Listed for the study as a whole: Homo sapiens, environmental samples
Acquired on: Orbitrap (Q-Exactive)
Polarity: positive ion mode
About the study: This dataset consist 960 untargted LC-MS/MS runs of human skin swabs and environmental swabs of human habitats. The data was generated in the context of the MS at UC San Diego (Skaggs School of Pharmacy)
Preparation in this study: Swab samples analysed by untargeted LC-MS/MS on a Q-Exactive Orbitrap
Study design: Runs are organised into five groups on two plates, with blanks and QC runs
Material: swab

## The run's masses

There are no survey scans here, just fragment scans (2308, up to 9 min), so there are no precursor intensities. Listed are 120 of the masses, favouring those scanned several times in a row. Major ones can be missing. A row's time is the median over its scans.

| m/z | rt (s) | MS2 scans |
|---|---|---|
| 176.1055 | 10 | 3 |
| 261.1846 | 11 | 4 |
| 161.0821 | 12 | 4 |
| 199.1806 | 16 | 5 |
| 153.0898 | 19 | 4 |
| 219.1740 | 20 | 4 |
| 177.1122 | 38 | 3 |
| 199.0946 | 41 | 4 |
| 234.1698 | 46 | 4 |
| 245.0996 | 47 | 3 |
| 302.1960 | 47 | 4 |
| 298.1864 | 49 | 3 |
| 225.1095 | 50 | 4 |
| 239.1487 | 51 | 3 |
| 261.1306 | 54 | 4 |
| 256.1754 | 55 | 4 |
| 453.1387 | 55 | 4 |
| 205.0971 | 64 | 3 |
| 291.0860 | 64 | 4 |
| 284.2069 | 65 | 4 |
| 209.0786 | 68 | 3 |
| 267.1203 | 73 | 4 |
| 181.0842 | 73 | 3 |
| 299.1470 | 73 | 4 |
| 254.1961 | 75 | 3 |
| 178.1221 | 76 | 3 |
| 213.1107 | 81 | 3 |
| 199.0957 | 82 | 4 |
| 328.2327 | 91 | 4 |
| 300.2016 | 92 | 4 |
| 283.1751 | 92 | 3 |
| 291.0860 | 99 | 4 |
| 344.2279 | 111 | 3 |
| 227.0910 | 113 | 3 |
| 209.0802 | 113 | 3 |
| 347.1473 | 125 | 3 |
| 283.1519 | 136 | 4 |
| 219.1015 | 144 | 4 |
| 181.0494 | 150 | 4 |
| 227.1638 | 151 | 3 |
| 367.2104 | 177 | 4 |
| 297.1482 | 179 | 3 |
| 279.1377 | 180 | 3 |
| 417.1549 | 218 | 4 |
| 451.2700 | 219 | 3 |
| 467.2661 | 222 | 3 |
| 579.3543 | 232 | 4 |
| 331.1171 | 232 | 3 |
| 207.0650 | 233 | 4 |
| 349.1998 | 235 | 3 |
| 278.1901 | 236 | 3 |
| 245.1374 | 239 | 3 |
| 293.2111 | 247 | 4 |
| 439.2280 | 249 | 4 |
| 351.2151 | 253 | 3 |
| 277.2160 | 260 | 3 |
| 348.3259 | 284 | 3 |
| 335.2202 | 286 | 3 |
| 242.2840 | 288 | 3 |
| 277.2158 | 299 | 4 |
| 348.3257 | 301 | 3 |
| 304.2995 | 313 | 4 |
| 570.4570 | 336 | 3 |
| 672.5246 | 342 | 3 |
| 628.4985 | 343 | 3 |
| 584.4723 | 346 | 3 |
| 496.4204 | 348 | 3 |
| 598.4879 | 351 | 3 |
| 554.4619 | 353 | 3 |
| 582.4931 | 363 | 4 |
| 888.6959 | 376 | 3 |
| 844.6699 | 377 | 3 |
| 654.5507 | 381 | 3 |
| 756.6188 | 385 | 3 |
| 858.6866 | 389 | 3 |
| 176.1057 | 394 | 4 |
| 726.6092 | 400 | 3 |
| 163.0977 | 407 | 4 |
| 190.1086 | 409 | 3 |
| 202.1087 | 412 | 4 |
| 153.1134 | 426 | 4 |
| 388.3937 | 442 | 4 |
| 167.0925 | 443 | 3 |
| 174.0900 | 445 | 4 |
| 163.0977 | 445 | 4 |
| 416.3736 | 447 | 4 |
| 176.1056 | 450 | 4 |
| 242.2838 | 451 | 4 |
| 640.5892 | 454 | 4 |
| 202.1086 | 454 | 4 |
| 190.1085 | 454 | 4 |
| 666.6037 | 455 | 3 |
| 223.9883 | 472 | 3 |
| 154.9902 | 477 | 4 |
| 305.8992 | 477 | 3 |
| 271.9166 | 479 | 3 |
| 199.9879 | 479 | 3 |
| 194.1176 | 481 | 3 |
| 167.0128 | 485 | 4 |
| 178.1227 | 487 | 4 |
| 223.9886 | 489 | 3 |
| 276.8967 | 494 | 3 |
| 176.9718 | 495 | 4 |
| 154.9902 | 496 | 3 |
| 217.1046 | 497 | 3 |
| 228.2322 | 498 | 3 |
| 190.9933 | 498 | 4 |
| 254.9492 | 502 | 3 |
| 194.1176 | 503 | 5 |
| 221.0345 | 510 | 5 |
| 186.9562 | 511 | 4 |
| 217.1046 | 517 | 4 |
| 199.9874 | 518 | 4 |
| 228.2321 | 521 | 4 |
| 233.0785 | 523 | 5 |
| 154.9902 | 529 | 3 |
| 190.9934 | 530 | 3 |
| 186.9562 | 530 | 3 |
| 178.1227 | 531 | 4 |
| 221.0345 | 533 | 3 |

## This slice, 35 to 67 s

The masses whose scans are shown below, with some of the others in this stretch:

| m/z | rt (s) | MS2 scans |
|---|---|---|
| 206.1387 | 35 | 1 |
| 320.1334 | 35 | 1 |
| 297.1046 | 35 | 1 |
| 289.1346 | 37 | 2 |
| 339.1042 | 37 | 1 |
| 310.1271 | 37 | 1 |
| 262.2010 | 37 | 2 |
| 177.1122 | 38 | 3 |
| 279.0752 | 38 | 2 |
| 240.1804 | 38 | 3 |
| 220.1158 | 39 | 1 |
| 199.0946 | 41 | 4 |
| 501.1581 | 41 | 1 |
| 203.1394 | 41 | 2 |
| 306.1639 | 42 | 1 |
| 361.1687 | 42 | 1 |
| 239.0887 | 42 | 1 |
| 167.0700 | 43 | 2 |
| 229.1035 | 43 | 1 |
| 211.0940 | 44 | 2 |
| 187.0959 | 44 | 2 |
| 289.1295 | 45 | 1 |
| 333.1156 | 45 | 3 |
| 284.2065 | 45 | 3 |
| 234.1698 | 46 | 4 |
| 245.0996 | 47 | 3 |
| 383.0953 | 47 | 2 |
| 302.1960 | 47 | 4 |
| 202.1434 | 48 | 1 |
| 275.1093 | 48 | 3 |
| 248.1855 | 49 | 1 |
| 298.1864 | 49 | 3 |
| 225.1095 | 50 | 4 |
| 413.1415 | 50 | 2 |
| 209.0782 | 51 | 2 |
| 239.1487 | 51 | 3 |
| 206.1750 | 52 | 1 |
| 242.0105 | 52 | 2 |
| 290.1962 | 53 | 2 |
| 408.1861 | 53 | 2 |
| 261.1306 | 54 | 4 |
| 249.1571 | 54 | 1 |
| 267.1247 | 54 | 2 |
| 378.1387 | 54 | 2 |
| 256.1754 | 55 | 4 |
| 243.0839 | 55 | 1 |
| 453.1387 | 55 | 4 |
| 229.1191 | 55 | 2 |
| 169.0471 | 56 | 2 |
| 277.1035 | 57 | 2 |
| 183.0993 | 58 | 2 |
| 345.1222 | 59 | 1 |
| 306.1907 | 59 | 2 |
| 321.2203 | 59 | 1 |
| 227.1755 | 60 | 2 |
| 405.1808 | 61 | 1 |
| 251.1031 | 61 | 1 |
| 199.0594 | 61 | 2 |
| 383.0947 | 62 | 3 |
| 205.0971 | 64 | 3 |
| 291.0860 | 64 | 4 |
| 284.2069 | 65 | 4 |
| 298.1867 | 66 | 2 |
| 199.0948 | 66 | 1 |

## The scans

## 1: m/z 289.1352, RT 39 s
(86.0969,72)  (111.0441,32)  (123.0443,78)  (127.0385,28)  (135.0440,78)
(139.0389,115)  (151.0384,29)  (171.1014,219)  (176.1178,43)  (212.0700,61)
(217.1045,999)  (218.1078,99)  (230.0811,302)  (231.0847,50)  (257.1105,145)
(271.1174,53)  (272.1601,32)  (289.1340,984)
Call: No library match. Formula: undetermined. Mass differences fit CH4O to 257.1105. Small ions: 86.0969 C5H12N+.

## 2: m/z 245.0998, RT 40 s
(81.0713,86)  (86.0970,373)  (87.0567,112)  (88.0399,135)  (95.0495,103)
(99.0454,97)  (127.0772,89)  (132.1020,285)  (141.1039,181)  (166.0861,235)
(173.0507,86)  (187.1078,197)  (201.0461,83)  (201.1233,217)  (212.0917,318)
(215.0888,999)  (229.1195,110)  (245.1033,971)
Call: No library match. Formula: undetermined. Mass differences fit CH2O to 215.0888. Small ions: 95.0495 C6H7O+, 88.0399 C3H6NO2+, 86.0970 C5H12N+. Commonly read as 86.0970 (leucine or isoleucine immonium), though other structures fit.

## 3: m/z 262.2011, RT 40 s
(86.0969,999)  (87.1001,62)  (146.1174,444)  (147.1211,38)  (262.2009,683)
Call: C13H28NO4+; most likely C13H27NO4 as [M+H]+. No structure assigned. Estimated probability 0.80.
Peak formulas, by exact mass:
- 262.2009: C13H28NO4+ (precursor)
- 146.1174: C7H16NO2+
- 86.0969: C5H12N+

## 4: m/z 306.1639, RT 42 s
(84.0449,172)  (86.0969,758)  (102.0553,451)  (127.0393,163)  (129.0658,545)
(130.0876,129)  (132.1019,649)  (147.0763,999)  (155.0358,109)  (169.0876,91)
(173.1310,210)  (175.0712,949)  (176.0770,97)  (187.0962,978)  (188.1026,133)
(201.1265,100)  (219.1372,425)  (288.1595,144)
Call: Comes out with scan 3, and the two masses fit one molecule, C13H27NO4, as [M+H]+ there and [M+2Na-H]+ here. Going by this scan only: C12H24N3O6+; most likely C12H23N3O6 as [M+H]+. No structure assigned. Estimated probability 0.97.
Chance of each structure for C12H23N3O6 [M+H]+:
- 14% Ser-Ser-Leu, CC(C)CC(NC(=O)C(CO)NC(=O)C(N)CO)C(=O)O
- 7% Ser-Ser-Ile, CCC(C)C(NC(=O)C(CO)NC(=O)C(N)CO)C(=O)O
- 79% something else
Peak formulas, by exact mass:
- 187.0962: C9H15O4+
- 175.0712: C6H11N2O4+
- 147.0763: C5H11N2O3+
- 132.1019: C6H14NO2+
- 129.0658: C5H9N2O2+
- 127.0393: C6H7O3+
- 102.0553: C4H8NO2+
- 86.0969: C5H12N+
- 84.0449: C4H6NO+

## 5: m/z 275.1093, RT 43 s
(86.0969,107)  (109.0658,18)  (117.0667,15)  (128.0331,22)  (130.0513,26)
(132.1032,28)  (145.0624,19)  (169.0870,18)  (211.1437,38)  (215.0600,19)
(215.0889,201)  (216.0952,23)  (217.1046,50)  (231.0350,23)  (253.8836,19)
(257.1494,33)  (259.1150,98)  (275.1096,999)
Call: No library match. Formula: undetermined. Mass differences fit C2H4O2 to 215.0889.

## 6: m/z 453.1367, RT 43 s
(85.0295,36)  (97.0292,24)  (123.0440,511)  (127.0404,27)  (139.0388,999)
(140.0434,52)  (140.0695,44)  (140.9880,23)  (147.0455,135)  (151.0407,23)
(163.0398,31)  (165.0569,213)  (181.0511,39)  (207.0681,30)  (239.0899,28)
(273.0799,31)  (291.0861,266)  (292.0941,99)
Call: [M+H]+ of C21H24O11; a weak lead is Catechin 7-O-glucopyranoside, OCC1OC(Oc2cc(O)c3c(c2)OC(c2ccc(O)c(O)c2)C(O)C3)C(O)C(O)C1O or something close to it. Estimated probability 0.50.
Peak formulas, by exact mass:
- 291.0861: C15H15O6+
- 139.0388: C7H7O3+
- 123.0440: C7H7O2+

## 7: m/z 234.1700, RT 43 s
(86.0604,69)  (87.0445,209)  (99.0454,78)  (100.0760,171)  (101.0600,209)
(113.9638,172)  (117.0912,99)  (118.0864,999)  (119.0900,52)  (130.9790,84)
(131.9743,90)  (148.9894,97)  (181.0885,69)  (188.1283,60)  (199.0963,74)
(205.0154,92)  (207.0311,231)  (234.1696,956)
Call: Best ion formula, uncertain: C11H24NO4+. Estimated probability 0.78.
Peak formulas, by exact mass:
- 234.1696: C11H24NO4+ (precursor)
- 188.1283: C9H18NO3+ (loss of C2H6O)
- 118.0864: C5H12NO2+
- 117.0912: C6H13O2+
- 101.0600: C5H9O2+
- 100.0760: C5H10NO+
- 87.0445: C4H7O2+
- 86.0604: C4H8NO+

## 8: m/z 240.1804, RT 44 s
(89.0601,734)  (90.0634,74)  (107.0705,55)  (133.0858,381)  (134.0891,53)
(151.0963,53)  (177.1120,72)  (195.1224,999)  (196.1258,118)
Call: [M+NH4]+ of C10H22O5, probably 3,6,9,12-Tetraoxatetradecan-1-ol, CCOCCOCCOCCOCCO. Estimated probability 0.73.
Chance of each structure for C10H22O5 [M+NH4]+:
- 73% 3,6,9,12-Tetraoxatetradecan-1-ol, CCOCCOCCOCCOCCO
- 27% something else
Peak formulas, by exact mass:
- 195.1224: C8H19O5+ (loss of C2H7N)
- 177.1120: C8H17O4+
- 151.0963: C6H15O4+ (loss of C4H11NO)
- 107.0705: C4H11O3+
- 89.0601: C4H9O2+

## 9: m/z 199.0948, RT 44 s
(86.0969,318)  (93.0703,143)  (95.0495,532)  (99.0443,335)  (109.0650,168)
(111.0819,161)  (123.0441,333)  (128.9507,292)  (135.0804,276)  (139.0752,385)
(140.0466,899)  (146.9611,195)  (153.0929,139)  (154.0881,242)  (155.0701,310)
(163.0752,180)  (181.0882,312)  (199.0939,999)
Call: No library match. Formula: undetermined. Mass differences fit 2 H2O to 163.0752, C2H4O2 to 139.0752. Small ions: 135.0804 C9H11O+, 123.0441 C7H7O2+, 109.0650 C7H9O+, 99.0443 C5H7O2+.

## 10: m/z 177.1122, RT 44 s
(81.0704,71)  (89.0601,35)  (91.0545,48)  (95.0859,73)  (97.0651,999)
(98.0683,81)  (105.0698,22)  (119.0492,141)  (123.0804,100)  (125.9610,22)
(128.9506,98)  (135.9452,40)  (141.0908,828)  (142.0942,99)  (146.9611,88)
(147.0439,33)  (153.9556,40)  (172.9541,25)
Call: C8H17O4+; most likely C8H16O4 as [M+H]+. No structure assigned. Estimated probability 0.97.
Chance of each structure for C8H16O4 [M+H]+:
- 18% CC(O)C1(O)CCC(O)OC1C (in silico)
- 4% 2,3-Dihydropyrenophorolic acid, CC(O)CCC(O)CCC(=O)O
- 78% something else
Peak formulas, by exact mass:
- 141.0908: C8H13O2+ (loss of 2 H2O)
- 123.0804: C8H11O+ (loss of 3 H2O)
- 97.0651: C6H9O+
- 95.0859: C7H11+
- 91.0545: C7H7+
- 81.0704: C6H9+

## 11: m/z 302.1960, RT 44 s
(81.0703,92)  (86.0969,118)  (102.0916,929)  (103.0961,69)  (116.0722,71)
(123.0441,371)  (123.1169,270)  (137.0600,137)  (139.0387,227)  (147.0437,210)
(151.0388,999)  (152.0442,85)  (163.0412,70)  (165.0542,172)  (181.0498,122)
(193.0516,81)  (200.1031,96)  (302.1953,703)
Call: Tentatively CC1(C)CC(OC(=O)CCC(=O)O)CC(C)(C)N1CCO (C15H27NO5, [M+H]+). Estimated probability 0.68.
Chance of each structure for C15H27NO5 [M+H]+:
- 68% CC1(C)CC(OC(=O)CCC(=O)O)CC(C)(C)N1CCO
- 32% something else
Peak formulas, by exact mass:
- 302.1953: C15H28NO5+ (precursor)
- 165.0542: C9H9O3+
- 151.0388: C8H7O3+
- 147.0437: C9H7O2+
- 139.0387: C7H7O3+
- 137.0600: C8H9O2+
- 123.1169: C9H15+
- 123.0441: C7H7O2+
- 102.0916: C5H12NO+
- 86.0969: C5H12N+
- 81.0703: C6H9+

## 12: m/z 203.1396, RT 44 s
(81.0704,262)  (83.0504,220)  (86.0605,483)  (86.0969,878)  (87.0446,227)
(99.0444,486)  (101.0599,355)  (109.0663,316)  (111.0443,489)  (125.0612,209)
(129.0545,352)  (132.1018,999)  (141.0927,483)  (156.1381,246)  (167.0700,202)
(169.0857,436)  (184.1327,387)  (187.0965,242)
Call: Best ion formula, uncertain: C9H19N2O3+. This scan alone may not settle the call.

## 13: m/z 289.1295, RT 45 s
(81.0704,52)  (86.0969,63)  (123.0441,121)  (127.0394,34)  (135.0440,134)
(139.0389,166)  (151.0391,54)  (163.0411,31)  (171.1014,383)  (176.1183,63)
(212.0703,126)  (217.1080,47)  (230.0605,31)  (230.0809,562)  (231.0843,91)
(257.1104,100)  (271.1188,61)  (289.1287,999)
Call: C14H17N4O3+; most likely C14H16N4O3 as [M+H]+. No structure assigned. Estimated probability 0.74.
Peak formulas, by exact mass:
- 289.1287: C14H17N4O3+ (precursor)
- 271.1188: C14H15N4O2+ (loss of H2O)
- 230.0809: C13H12NO3+ (loss of CH5N3)
- 217.1080: C11H13N4O+ (loss of C3H4O2)
- 212.0703: C13H10NO2+ (loss of CH7N3O)
- 176.1183: C10H14N3+
- 151.0391: C8H7O3+
- 139.0389: C7H7O3+
- 135.0440: C8H7O2+
- 127.0394: C6H7O3+
- 123.0441: C7H7O2+
- 86.0969: C5H12N+
- 81.0704: C6H9+

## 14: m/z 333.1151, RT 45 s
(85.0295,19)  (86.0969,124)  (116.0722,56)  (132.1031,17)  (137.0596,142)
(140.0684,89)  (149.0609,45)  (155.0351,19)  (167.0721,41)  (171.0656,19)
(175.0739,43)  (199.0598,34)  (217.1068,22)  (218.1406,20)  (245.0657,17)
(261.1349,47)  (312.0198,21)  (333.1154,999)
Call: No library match. Formula: undetermined. Small ions: 86.0969 C5H12N+. Commonly read as 86.0969 (leucine or isoleucine immonium), though other structures fit.

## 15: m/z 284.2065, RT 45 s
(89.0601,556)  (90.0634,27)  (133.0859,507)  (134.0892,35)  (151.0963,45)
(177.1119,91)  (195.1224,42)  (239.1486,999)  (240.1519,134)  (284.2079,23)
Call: Tentatively 3,6,9,12,15-Pentaoxaheptadecan-1-ol, CCOCCOCCOCCOCCOCCO (C12H26O6, [M+NH4]+). Estimated probability 0.55.
Chance of each structure for C12H26O6 [M+NH4]+:
- 55% 3,6,9,12,15-Pentaoxaheptadecan-1-ol, CCOCCOCCOCCOCCOCCO
- 45% something else
Peak formulas, by exact mass:
- 284.2079: C12H30NO6+ (precursor)
- 239.1486: C10H23O6+ (loss of C2H7N)
- 195.1224: C8H19O5+ (loss of C4H11NO)
- 151.0963: C6H15O4+
- 89.0601: C4H9O2+

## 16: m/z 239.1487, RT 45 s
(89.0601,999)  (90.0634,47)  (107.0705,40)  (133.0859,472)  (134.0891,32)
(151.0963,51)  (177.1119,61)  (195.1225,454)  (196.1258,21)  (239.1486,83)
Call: Composition C10H23O6+; not identified further. Possibly formed in the source. Estimated probability 1.00.
Peak formulas, by exact mass:
- 239.1486: C10H23O6+ (precursor)
- 195.1225: C8H19O5+ (loss of C2H4O)
- 177.1119: C8H17O4+ (loss of C2H6O2)
- 151.0963: C6H15O4+ (loss of C4H8O2)
- 89.0601: C4H9O2+

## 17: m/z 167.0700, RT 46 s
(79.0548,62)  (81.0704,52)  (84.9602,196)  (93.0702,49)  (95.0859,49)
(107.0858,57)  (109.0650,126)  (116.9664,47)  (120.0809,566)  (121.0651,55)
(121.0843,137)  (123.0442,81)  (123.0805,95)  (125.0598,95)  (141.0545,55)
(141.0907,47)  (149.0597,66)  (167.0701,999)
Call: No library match. Formula: undetermined. Mass differences fit H2O to 149.0597, C2H2O to 125.0598, CO2 to 123.0805. Small ions: 125.0598 C7H9O2+, 123.0805 C8H11O+, 123.0442 C7H7O2+, 121.0651 C8H9O+, 109.0650 C7H9O+, 107.0858 C8H11+, 95.0859 C7H11+, 93.0702 C7H9+, 81.0704 C6H9+, 79.0548 C6H7+.

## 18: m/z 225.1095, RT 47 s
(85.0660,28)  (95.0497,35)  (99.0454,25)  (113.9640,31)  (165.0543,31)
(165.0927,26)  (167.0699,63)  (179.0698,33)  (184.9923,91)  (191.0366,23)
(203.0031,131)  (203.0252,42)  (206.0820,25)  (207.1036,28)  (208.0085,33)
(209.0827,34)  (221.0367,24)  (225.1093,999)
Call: Best ion formula, uncertain: C10H18NaO4+. This scan alone may not settle the call.

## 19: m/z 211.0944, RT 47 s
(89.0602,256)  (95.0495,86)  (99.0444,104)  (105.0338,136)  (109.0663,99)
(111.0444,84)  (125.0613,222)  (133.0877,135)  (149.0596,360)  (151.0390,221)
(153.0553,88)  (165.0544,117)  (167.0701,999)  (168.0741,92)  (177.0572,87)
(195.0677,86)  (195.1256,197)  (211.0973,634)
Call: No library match. Formula: undetermined. Small ions: 153.0553 C8H9O3+, 99.0444 C5H7O2+, 89.0602 C4H9O2+. Commonly read as 89.0602 (polyethylene glycol unit), though other structures fit.

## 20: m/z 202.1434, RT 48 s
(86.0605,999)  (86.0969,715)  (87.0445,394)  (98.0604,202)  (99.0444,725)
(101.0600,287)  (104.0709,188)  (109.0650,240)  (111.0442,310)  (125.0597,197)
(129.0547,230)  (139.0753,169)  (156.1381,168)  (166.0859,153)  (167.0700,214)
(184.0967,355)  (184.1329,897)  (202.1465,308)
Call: C10H20NO3+; most likely C10H19NO3 as [M+H]+. No structure assigned. Estimated probability 0.94.
Peak formulas, by exact mass:
- 184.1329: C10H18NO2+ (loss of H2O)
- 156.1381: C9H18NO+ (loss of CH2O2)
- 139.0753: C8H11O2+
- 129.0547: C6H9O3+ (loss of C4H11N)
- 125.0597: C7H9O2+
- 111.0442: C6H7O2+
- 109.0650: C7H9O+
- 104.0709: C4H10NO2+ (loss of C6H10O)
- 101.0600: C5H9O2+
- 99.0444: C5H7O2+
- 98.0604: C5H8NO+
- 87.0445: C4H7O2+
- 86.0969: C5H12N+
- 86.0605: C4H8NO+

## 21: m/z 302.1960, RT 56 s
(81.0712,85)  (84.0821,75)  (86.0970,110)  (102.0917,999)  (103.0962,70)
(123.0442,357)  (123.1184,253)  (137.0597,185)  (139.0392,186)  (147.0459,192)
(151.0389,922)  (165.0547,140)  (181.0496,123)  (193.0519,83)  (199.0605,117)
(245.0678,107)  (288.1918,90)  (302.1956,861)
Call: Tentatively CC1(C)CC(OC(=O)CCC(=O)O)CC(C)(C)N1CCO (C15H27NO5, [M+H]+). Estimated probability 0.69.
Chance of each structure for C15H27NO5 [M+H]+:
- 69% CC1(C)CC(OC(=O)CCC(=O)O)CC(C)(C)N1CCO
- 31% something else
Peak formulas, by exact mass:
- 302.1956: C15H28NO5+ (precursor)
- 165.0547: C9H9O3+
- 151.0389: C8H7O3+
- 139.0392: C7H7O3+
- 137.0597: C8H9O2+
- 123.0442: C7H7O2+
- 102.0917: C5H12NO+
- 86.0970: C5H12N+

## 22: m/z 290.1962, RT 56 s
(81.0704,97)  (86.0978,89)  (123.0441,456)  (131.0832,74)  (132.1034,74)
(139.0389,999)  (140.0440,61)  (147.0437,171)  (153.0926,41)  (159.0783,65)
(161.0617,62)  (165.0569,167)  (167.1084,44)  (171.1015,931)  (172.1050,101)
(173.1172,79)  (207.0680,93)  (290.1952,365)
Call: Best ion formula, uncertain: C14H28NO5+. The call may need more than this one scan. Estimated probability 0.61.
Peak formulas, by exact mass:
- 290.1952: C14H28NO5+ (precursor)
- 173.1172: C9H17O3+
- 171.1015: C9H15O3+
- 147.0437: C9H7O2+
- 139.0389: C7H7O3+
- 123.0441: C7H7O2+
- 81.0704: C6H9+

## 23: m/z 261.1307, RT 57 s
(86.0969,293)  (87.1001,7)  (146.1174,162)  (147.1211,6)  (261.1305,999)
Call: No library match. Formula: undetermined. Small ions: 86.0969 C5H12N+. Commonly read as 86.0969 (leucine or isoleucine immonium), though other structures fit.

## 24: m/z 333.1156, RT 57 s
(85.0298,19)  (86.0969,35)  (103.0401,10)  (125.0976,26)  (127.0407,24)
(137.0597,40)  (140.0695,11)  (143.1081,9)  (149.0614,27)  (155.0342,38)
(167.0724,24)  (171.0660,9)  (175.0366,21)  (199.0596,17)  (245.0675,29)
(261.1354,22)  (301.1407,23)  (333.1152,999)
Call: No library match. Formula: undetermined. Small ions: 155.0342 C7H7O4+, 86.0969 C5H12N+. Commonly read as 86.0969 (leucine or isoleucine immonium), though other structures fit.

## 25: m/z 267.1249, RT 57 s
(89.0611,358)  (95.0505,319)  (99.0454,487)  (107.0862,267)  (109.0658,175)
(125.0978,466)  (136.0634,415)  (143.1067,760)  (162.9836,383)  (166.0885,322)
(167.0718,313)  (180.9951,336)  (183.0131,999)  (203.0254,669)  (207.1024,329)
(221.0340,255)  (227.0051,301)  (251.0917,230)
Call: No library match. Formula: undetermined. Small ions: 143.1067 C8H15O2+, 107.0862 C8H11+.

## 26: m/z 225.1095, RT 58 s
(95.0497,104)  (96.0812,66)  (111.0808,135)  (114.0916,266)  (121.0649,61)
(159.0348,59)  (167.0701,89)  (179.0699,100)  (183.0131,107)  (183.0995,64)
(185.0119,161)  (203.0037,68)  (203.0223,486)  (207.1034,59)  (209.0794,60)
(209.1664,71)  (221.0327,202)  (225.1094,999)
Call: C10H18NaO4+; most likely C10H18O4 as [M+Na]+. No structure assigned.

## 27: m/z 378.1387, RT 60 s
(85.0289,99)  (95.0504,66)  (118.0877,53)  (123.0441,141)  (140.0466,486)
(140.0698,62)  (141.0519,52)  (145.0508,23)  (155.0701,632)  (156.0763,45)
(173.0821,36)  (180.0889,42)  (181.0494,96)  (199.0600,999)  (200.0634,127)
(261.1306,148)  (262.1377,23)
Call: Glucosyringic acid, COc1cc(C(=O)O)cc(OC)c1OC1OC(CO)C(O)C(O)C1O or a close isomer (C15H20O10, [M+NH4]+). Estimated probability 0.93.
Chance of each structure for C15H20O10 [M+NH4]+:
- 40% Glucosyringic acid, COc1cc(C(=O)O)cc(OC)c1OC1OC(CO)C(O)C(O)C1O
- 12% Benzoic acid + 1O, 2MeO, O-Hex, COc1cc(C(=O)OC2OC(CO)C(O)C(O)C2O)cc(OC)c1O
- 48% something else
Peak formulas, by exact mass:
- 199.0600: C9H11O5+
- 181.0494: C9H9O4+
- 155.0701: C8H11O3+
- 140.0466: C7H8O3+•
- 123.0441: C7H7O2+
- 85.0289: C4H5O2+

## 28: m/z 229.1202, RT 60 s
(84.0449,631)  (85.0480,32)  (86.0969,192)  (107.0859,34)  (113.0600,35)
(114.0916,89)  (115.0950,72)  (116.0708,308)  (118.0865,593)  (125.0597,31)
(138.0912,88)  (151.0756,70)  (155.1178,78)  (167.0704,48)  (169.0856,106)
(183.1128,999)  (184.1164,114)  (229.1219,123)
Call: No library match. Formula: undetermined. Small ions: 118.0865 C5H12NO2+, 116.0708 C5H10NO2+, 114.0916 C6H12NO+, 86.0969 C5H12N+, 84.0449 C4H6NO+. Commonly read as 86.0969 (leucine or isoleucine immonium), 84.0449 (glutamate or glutamine fragment), though other structures fit.

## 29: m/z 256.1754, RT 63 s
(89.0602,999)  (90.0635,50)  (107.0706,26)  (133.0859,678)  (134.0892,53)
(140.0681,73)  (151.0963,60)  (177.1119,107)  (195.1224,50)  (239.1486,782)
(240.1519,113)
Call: C10H22O6, seen as [M+NH4]+; assigned to pentaethylene glycol, OCCOCCOCCOCCOCCO. Estimated probability 0.91.
Chance of each structure for C10H22O6 [M+NH4]+:
- 91% pentaethylene glycol, OCCOCCOCCOCCOCCO
- 9% something else
Peak formulas, by exact mass:
- 239.1486: C10H23O6+ (loss of NH3)
- 195.1224: C8H19O5+ (loss of C2H7NO)
- 177.1119: C8H17O4+
- 151.0963: C6H15O4+
- 89.0602: C4H9O2+

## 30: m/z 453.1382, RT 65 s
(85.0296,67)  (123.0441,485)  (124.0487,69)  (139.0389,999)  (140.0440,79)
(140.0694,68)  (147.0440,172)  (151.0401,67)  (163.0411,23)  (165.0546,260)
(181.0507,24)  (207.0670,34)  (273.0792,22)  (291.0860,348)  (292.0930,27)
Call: [M+H]+ of C21H24O11; a weak lead is Catechin 7-O-glucopyranoside, OCC1OC(Oc2cc(O)c3c(c2)OC(c2ccc(O)c(O)c2)C(O)C3)C(O)C(O)C1O or something close to it. Estimated probability 0.50.
Peak formulas, by exact mass:
- 291.0860: C15H15O6+
- 165.0546: C9H9O3+
- 151.0401: C8H7O3+
- 147.0440: C9H7O2+
- 139.0389: C7H7O3+
- 123.0441: C7H7O2+

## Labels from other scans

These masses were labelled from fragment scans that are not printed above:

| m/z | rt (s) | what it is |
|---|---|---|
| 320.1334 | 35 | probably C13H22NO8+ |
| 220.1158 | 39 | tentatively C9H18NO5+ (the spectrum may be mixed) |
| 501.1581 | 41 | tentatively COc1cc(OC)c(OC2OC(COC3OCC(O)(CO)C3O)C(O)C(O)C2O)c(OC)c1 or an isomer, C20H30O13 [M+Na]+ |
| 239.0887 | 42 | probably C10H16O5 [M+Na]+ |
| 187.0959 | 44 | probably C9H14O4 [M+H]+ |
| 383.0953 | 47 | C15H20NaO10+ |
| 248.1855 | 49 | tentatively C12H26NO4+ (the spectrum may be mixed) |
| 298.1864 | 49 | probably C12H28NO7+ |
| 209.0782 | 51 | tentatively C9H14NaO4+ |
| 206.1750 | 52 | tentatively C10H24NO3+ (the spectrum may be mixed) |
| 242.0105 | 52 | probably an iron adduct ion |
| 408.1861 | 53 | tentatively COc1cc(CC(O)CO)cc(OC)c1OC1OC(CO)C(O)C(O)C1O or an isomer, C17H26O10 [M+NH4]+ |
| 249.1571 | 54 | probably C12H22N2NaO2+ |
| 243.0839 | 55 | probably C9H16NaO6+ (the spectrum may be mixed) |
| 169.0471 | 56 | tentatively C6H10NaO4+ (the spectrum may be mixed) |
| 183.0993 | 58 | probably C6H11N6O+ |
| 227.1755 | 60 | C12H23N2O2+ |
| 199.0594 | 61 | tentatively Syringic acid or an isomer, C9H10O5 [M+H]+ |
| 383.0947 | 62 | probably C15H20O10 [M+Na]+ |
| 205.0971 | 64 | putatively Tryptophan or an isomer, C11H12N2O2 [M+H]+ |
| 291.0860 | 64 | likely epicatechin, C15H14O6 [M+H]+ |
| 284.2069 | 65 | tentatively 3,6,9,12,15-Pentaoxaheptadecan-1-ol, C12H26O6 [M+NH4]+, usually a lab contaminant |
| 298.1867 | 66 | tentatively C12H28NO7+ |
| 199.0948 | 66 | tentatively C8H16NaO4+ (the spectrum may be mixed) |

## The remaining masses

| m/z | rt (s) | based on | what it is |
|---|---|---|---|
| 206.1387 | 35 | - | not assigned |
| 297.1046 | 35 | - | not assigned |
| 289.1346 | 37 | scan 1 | not assigned |
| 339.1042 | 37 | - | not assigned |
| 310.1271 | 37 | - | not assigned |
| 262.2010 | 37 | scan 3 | probably C13H27NO4 [M+H]+ |
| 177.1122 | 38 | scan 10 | probably C8H16O4 [M+H]+ |
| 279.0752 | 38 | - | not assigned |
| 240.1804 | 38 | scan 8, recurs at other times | likely 3,6,9,12-Tetraoxatetradecan-1-ol, C10H22O5 [M+NH4]+, usually a lab contaminant (perhaps background, or a peak's tail) |
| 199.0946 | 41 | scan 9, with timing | probably [M+Na]+ of the molecule that gives 177.1122 (C8H16O4) |
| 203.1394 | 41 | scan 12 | tentatively C9H19N2O3+ |
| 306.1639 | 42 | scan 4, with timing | probably C12H23N3O6 [M+H]+, though it may just be [M+2Na-H]+ of the molecule that gives 262.2010 (C13H27NO4) |
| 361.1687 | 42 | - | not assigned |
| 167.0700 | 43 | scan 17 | not assigned |
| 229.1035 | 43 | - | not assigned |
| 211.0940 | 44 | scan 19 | not assigned |
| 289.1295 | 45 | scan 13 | probably C14H16N4O3 [M+H]+ |
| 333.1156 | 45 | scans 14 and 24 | not assigned |
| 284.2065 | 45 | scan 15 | tentatively 3,6,9,12,15-Pentaoxaheptadecan-1-ol, C12H26O6 [M+NH4]+, usually a lab contaminant |
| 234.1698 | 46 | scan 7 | tentatively C11H24NO4+ |
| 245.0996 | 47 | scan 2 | not assigned |
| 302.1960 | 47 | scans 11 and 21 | tentatively CC1(C)CC(OC(=O)CCC(=O)O)CC(C)(C)N1CCO, C15H27NO5 [M+H]+, usually a lab contaminant |
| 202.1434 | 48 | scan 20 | probably C10H19NO3 [M+H]+ |
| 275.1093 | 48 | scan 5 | not assigned |
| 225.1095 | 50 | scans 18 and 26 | probably C10H18O4 [M+Na]+ |
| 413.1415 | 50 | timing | probably [M+Na]+ of the molecule that gives 408.1861 (tentatively COc1cc(CC(O)CO)cc(OC)c1OC1OC(CO)C(O)C(O)C1O or an isomer) |
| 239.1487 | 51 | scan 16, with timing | probably [M+H]+ of the molecule that gives 256.1754 (pentaethylene glycol), usually a lab contaminant |
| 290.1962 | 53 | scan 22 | tentatively C14H28NO5+ |
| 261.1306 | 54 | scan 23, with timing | probably [M+Na]+ of the molecule that gives 256.1754 (pentaethylene glycol), usually a lab contaminant |
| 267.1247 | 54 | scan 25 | not assigned |
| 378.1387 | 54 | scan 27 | Glucosyringic acid or an isomer, C15H20O10 [M+NH4]+ |
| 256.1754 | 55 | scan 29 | pentaethylene glycol, C10H22O6 [M+NH4]+, usually a lab contaminant |
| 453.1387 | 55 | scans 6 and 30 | tentatively Catechin 7-O-glucopyranoside or an isomer, C21H24O11 [M+H]+ |
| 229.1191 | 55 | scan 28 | not assigned |
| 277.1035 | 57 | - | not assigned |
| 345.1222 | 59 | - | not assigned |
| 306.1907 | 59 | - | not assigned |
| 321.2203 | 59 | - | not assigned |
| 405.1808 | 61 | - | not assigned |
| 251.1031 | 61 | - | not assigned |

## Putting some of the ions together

- At 38 s, 2 masses probably come from one molecule, C8H16O4: 177.1122 [M+H]+ and 199.0946 [M+Na]+.
- At 53 s, 2 masses probably come from one molecule, tentatively COc1cc(CC(O)CO)cc(OC)c1OC1OC(CO)C(O)C(O)C1O or an isomer (C17H26O10): 408.1861 [M+NH4]+ and 413.1415 [M+Na]+.
- At 55 s, 3 masses probably come from one molecule, pentaethylene glycol (C10H22O6), usually a lab contaminant: 256.1754 [M+NH4]+, 239.1487 [M+H]+ and 261.1306 [M+Na]+.